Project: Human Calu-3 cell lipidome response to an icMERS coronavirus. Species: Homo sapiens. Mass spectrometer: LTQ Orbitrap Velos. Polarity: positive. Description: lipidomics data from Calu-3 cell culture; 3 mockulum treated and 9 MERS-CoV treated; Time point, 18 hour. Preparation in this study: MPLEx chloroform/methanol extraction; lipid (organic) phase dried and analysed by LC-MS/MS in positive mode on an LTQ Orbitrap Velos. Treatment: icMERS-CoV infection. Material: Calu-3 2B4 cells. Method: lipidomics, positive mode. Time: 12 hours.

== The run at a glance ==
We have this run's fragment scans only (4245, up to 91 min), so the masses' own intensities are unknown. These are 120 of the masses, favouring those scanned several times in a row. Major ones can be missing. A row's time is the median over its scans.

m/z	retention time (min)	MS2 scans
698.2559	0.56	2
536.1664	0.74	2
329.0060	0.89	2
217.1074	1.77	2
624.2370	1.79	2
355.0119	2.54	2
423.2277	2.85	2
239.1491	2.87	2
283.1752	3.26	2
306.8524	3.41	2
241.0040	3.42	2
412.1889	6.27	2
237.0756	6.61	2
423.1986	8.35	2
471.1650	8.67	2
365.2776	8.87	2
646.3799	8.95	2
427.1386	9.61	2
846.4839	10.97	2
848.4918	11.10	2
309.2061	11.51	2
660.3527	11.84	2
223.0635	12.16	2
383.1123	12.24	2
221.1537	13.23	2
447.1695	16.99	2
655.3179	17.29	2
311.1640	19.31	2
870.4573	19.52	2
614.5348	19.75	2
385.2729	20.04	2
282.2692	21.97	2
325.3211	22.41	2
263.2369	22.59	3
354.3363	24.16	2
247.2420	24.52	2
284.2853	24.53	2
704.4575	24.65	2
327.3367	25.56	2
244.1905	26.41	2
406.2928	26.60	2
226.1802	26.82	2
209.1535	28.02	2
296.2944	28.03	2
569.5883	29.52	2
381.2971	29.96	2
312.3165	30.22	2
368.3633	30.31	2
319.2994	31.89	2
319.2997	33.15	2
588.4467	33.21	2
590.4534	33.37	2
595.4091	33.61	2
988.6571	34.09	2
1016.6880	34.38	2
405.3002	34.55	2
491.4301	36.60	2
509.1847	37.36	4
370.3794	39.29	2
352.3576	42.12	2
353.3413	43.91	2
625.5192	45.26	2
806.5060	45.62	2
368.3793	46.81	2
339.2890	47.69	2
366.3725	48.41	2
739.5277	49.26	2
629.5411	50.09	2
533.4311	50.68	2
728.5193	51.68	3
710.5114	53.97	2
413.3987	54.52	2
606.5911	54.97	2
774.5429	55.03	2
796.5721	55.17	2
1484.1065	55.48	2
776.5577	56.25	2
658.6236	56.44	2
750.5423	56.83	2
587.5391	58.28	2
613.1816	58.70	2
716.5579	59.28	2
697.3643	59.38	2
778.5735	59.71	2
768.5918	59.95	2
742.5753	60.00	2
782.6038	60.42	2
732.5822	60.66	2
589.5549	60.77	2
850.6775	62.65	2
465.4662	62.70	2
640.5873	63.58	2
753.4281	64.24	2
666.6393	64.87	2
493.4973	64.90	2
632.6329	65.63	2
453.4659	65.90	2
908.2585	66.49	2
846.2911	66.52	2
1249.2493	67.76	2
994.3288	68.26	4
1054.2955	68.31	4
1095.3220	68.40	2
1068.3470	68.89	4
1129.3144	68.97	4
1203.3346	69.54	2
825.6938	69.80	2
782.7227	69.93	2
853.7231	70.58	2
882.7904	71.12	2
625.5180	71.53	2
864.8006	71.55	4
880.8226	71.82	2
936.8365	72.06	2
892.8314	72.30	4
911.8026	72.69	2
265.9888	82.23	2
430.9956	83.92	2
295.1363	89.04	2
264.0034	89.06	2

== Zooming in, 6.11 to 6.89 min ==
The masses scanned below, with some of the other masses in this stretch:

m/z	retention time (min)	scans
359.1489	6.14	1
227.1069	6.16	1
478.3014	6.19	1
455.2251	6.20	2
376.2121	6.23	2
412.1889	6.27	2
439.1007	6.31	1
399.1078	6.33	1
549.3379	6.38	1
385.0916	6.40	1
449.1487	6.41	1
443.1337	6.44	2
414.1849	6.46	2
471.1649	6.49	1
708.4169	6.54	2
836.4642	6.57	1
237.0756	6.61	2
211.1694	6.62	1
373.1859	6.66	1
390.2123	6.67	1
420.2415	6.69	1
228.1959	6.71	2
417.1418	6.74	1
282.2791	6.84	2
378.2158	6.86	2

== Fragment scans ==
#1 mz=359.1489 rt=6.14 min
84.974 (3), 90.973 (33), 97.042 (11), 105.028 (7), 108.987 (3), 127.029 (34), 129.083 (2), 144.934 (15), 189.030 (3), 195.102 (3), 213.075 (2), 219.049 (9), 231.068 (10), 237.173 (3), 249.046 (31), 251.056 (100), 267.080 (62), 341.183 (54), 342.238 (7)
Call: Tentative composition C20H23O6+. This scan alone may not settle the call. Some main peaks are unassigned, so the spectrum may be mixed.

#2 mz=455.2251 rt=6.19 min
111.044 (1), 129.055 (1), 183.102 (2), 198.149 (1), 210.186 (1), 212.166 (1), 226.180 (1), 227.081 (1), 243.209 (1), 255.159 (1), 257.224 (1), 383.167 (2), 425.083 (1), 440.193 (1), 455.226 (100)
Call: Small ions: 129.055 C6H9O3+, 111.044 C6H7O2+.

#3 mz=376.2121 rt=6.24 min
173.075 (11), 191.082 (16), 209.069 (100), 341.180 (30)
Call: Composition C21H30NO5+; not identified further. Class: Benzene and substituted derivatives. This scan alone may not settle the call.
Assigned peaks:
  209.069 = C10H11NO4+•

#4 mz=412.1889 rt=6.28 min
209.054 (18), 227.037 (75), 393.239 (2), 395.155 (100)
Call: Composition C21H31ClNO5+; not identified further. This scan alone may not settle the call. Some main peaks are unassigned, so the spectrum may be mixed.

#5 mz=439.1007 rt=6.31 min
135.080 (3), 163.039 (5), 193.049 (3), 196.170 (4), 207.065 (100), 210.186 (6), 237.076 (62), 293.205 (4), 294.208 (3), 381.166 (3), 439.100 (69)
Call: Likely formula C21H20O9 ([M+Na]+, ion C21H20NaO9+).
Possible structures for C21H20O9 [M+Na]+ (probability):
  51% COC(=O)c1ccc(C(=O)OCCOC(=O)c2ccc(C(=O)OCCO)cc2)cc1
  3% COC(=O)c1ccccc1C(=O)OCCOC(=O)c1ccccc1C(=O)OCCO (in silico)
  46% not listed
Assigned peaks:
  439.100 = C21H20NaO9+ (precursor)
  237.076 = C12H13O5+
  207.065 = C11H11O4+
  163.039 = C9H7O3+

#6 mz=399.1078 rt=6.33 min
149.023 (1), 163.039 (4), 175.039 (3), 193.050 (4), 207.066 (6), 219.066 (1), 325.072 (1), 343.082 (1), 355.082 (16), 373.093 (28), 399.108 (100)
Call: Ranked ion formulas (unconfirmed): C21H19O8+ 0.70. If C21H19O8+: assigned ions: 373.093 C19H17O8+, 355.082 C19H15O7+, 343.082 C18H15O7+, 325.072 C18H13O6+, 219.066 C12H11O4+, 207.066 C11H11O4+, 193.050 C10H9O4+, 175.039 C10H7O3+, 163.039 C9H7O3+.

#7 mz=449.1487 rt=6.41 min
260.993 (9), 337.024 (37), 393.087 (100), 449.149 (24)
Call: Tentative composition C19H31O8P2+. This scan alone may not settle the call.
Possible structures for C19H30O8P2 [M+H]+ (probability):
  32% CC(C)(C)c1ccc(OP2(=O)OCC3(COP(=O)(O)OC3)CO2)c(C(C)(C)C)c1
  68% not listed
Assigned peaks:
  449.149 = C19H31O8P2+ (precursor)
  393.087 = C15H23O8P2+
  337.024 = C11H15O8P2+
  260.993 = C5H11O8P2+

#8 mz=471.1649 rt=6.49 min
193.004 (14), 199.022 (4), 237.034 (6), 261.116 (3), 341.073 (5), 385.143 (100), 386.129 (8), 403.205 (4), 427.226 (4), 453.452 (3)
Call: Ranked ion formulas (unconfirmed): C22H29N2NaO6P+ 0.46.

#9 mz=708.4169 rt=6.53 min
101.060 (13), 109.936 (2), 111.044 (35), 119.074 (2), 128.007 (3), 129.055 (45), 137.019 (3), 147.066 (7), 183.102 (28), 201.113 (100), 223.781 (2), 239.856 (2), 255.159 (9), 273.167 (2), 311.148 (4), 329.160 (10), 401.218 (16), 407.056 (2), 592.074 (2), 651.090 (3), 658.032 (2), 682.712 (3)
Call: Likely formula C34H58O14 ([M+NH4]+, ion C34H62NO14+).
Possible structures for C34H58O14 [M+NH4]+ (probability):
  14% O=C(CCCCC(=O)OCCCCOC(=O)CCCCC(=O)OCCCCOC(=O)CCCCC(=O)OCCCCO)OCCCCO (in silico)
  86% not listed
Assigned peaks:
  401.218 = C20H33O8+
  329.160 = C16H25O7+
  255.159 = C14H23O4+
  201.113 = C10H17O4+
  183.102 = C10H15O3+
  147.066 = C6H11O4+
  129.055 = C6H9O3+
  111.044 = C6H7O2+
  101.060 = C5H9O2+

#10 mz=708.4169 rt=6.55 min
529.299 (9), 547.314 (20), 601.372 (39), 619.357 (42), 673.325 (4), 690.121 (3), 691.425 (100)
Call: Composition C34H62NO14+; not identified further. This scan alone may not settle the call.

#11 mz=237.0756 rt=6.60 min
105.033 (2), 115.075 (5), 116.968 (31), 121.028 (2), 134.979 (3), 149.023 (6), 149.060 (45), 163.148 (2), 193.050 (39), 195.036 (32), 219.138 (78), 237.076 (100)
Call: Tentative composition C12H13O5+. The call may need more than this one scan.

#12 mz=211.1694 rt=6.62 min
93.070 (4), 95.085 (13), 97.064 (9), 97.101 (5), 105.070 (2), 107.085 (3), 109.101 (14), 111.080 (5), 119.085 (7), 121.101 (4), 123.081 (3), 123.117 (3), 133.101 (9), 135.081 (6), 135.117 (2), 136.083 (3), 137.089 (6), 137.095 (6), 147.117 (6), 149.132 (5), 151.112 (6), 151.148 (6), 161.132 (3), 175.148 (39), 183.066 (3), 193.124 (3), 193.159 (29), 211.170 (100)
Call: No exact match. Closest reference: 3-hydroxylauric acid, CCCCCCCCCC(O)CC(=O)O ([M+H-H2O]+ 199.1693), shifted by +12.0000 (+C). Ion formula C13H23O2+. The link is tentative.
Assigned peaks:
  211.170 = C13H23O2+ (precursor)
  193.159 = C13H21O+
  175.148 = C13H19+
  151.148 = C11H19+
  151.112 = C10H15O+
  149.132 = C11H17+
  147.117 = C11H15+
  135.117 = C10H15+
  133.101 = C10H13+
  123.117 = C9H15+
  123.081 = C8H11O+
  121.101 = C9H13+
  111.080 = C7H11O+
  109.101 = C8H13+
  107.085 = C8H11+
  105.070 = C8H9+
  97.101 = C7H13+
  97.064 = C6H9O+
  95.085 = C7H11+
  93.070 = C7H9+

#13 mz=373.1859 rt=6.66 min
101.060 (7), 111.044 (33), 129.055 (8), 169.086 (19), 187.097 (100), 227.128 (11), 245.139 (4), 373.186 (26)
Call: Composition C18H29O8+; not identified further.
Assigned peaks:
  373.186 = C18H29O8+ (precursor)
  245.139 = C12H21O5+
  227.128 = C12H19O4+
  187.097 = C9H15O4+
  169.086 = C9H13O3+
  129.055 = C6H9O3+
  111.044 = C6H7O2+
  101.060 = C5H9O2+

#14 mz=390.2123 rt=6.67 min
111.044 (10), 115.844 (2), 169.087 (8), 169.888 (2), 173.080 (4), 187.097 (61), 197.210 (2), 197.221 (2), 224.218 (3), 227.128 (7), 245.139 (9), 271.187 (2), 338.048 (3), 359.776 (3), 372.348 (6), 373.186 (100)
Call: Composition C18H32NO8+; not identified further.
Assigned peaks:
  373.186 = C18H29O8+
  245.139 = C12H21O5+
  227.128 = C12H19O4+
  187.097 = C9H15O4+
  169.087 = C9H13O3+
  111.044 = C6H7O2+

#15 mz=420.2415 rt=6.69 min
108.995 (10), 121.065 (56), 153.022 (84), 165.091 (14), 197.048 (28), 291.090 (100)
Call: Tentatively entsufon, CC(C)(C)CC(C)(C)c1ccc(OCCOCCOCCS(=O)(=O)O)cc1 or a related isomer (C20H34O6S, [M+NH4]+). Class: Benzene and substituted derivatives.
Possible structures for C20H34O6S [M+NH4]+ (probability):
  49% entsufon, CC(C)(C)CC(C)(C)c1ccc(OCCOCCOCCS(=O)(=O)O)cc1
  51% not listed
Assigned peaks:
  291.090 = C12H19O6S+
  197.048 = C6H13O5S+
  165.091 = C10H13O2+
  153.022 = C4H9O4S+
  121.065 = C8H9O+
  108.995 = C2H5O3S+

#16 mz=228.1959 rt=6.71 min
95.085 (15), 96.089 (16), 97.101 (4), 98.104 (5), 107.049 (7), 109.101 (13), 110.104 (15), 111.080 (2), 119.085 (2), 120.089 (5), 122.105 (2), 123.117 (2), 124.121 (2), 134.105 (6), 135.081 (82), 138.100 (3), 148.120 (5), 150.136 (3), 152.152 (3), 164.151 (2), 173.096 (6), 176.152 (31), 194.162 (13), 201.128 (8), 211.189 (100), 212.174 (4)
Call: Tentative composition C13H26NO2+. Some main peaks are unassigned, so the spectrum may be mixed.

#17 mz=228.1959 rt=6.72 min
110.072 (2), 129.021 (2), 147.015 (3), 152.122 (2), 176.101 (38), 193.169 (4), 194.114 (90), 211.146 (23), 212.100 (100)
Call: Tentative composition C13H26NO2+. Some main peaks are unassigned, so the spectrum may be mixed.

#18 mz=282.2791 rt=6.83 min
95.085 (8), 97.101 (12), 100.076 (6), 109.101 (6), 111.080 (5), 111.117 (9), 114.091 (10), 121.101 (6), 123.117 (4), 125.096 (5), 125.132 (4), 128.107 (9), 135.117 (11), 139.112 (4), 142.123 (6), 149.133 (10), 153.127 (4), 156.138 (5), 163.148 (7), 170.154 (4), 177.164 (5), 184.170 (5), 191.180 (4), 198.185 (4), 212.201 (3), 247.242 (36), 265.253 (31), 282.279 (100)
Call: A weak lead: FA 18:1 amide, C18H35NO, [M+H]+.
Assigned peaks:
  282.279 = C18H36NO+ (precursor)
  265.253 = C18H33O+
  247.242 = C18H31+
  212.201 = C13H26NO+
  198.185 = C12H24NO+
  184.170 = C11H22NO+
  170.154 = C10H20NO+
  156.138 = C9H18NO+
  153.127 = C10H17O+
  149.133 = C11H17+
  142.123 = C8H16NO+
  139.112 = C9H15O+
  135.117 = C10H15+
  128.107 = C7H14NO+
  125.132 = C9H17+
  125.096 = C8H13O+
  123.117 = C9H15+
  121.101 = C9H13+
  114.091 = C6H12NO+
  111.117 = C8H15+
  111.080 = C7H11O+
  109.101 = C8H13+
  100.076 = C5H10NO+
  97.101 = C7H13+
  95.085 = C7H11+

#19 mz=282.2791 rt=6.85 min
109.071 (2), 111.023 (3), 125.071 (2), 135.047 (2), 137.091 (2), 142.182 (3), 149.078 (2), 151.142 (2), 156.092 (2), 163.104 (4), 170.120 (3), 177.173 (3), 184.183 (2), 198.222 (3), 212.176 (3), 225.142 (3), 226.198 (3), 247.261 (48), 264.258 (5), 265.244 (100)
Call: Tentative composition C18H36NO+. This scan alone may not settle the call. Some main peaks are unassigned, so the spectrum may be mixed.

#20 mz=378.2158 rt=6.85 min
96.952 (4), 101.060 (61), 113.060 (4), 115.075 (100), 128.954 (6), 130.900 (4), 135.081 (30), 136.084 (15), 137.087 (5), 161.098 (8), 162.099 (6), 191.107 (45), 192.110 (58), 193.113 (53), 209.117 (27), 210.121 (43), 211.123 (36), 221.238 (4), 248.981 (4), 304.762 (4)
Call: Small ions: 135.081 C9H11O+, 115.075 C6H11O2+, 101.060 C5H9O2+.

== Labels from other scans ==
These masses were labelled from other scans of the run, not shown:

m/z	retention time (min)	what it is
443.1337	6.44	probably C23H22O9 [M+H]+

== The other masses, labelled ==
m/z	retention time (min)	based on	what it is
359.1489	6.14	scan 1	tentatively C20H23O6+ (the spectrum may be mixed)
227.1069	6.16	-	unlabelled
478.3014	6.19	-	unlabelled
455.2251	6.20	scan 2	unlabelled
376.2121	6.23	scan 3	probably C21H30NO5+
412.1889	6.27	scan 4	probably C21H31ClNO5+ (the spectrum may be mixed)
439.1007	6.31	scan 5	probably C21H20O9 [M+Na]+
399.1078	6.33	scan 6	unlabelled
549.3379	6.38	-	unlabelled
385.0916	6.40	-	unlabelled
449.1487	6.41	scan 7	tentatively C19H31O8P2+
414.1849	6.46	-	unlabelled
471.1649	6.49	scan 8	unlabelled
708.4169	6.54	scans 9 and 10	probably C34H58O14 [M+NH4]+
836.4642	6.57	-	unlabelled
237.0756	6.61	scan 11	tentatively C12H13O5+
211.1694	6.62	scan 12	C13H23O2+
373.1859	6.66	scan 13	C18H29O8+
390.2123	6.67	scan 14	C18H32NO8+
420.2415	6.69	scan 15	tentatively entsufon or an isomer, C20H34O6S [M+NH4]+, usually a lab contaminant
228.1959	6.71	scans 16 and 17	tentatively C13H26NO2+ (the spectrum may be mixed)
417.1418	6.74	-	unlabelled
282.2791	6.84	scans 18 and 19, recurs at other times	tentatively FA 18:1 amide, C18H35NO [M+H]+, usually a lab contaminant (perhaps background, or a peak's tail)
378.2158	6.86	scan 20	unlabelled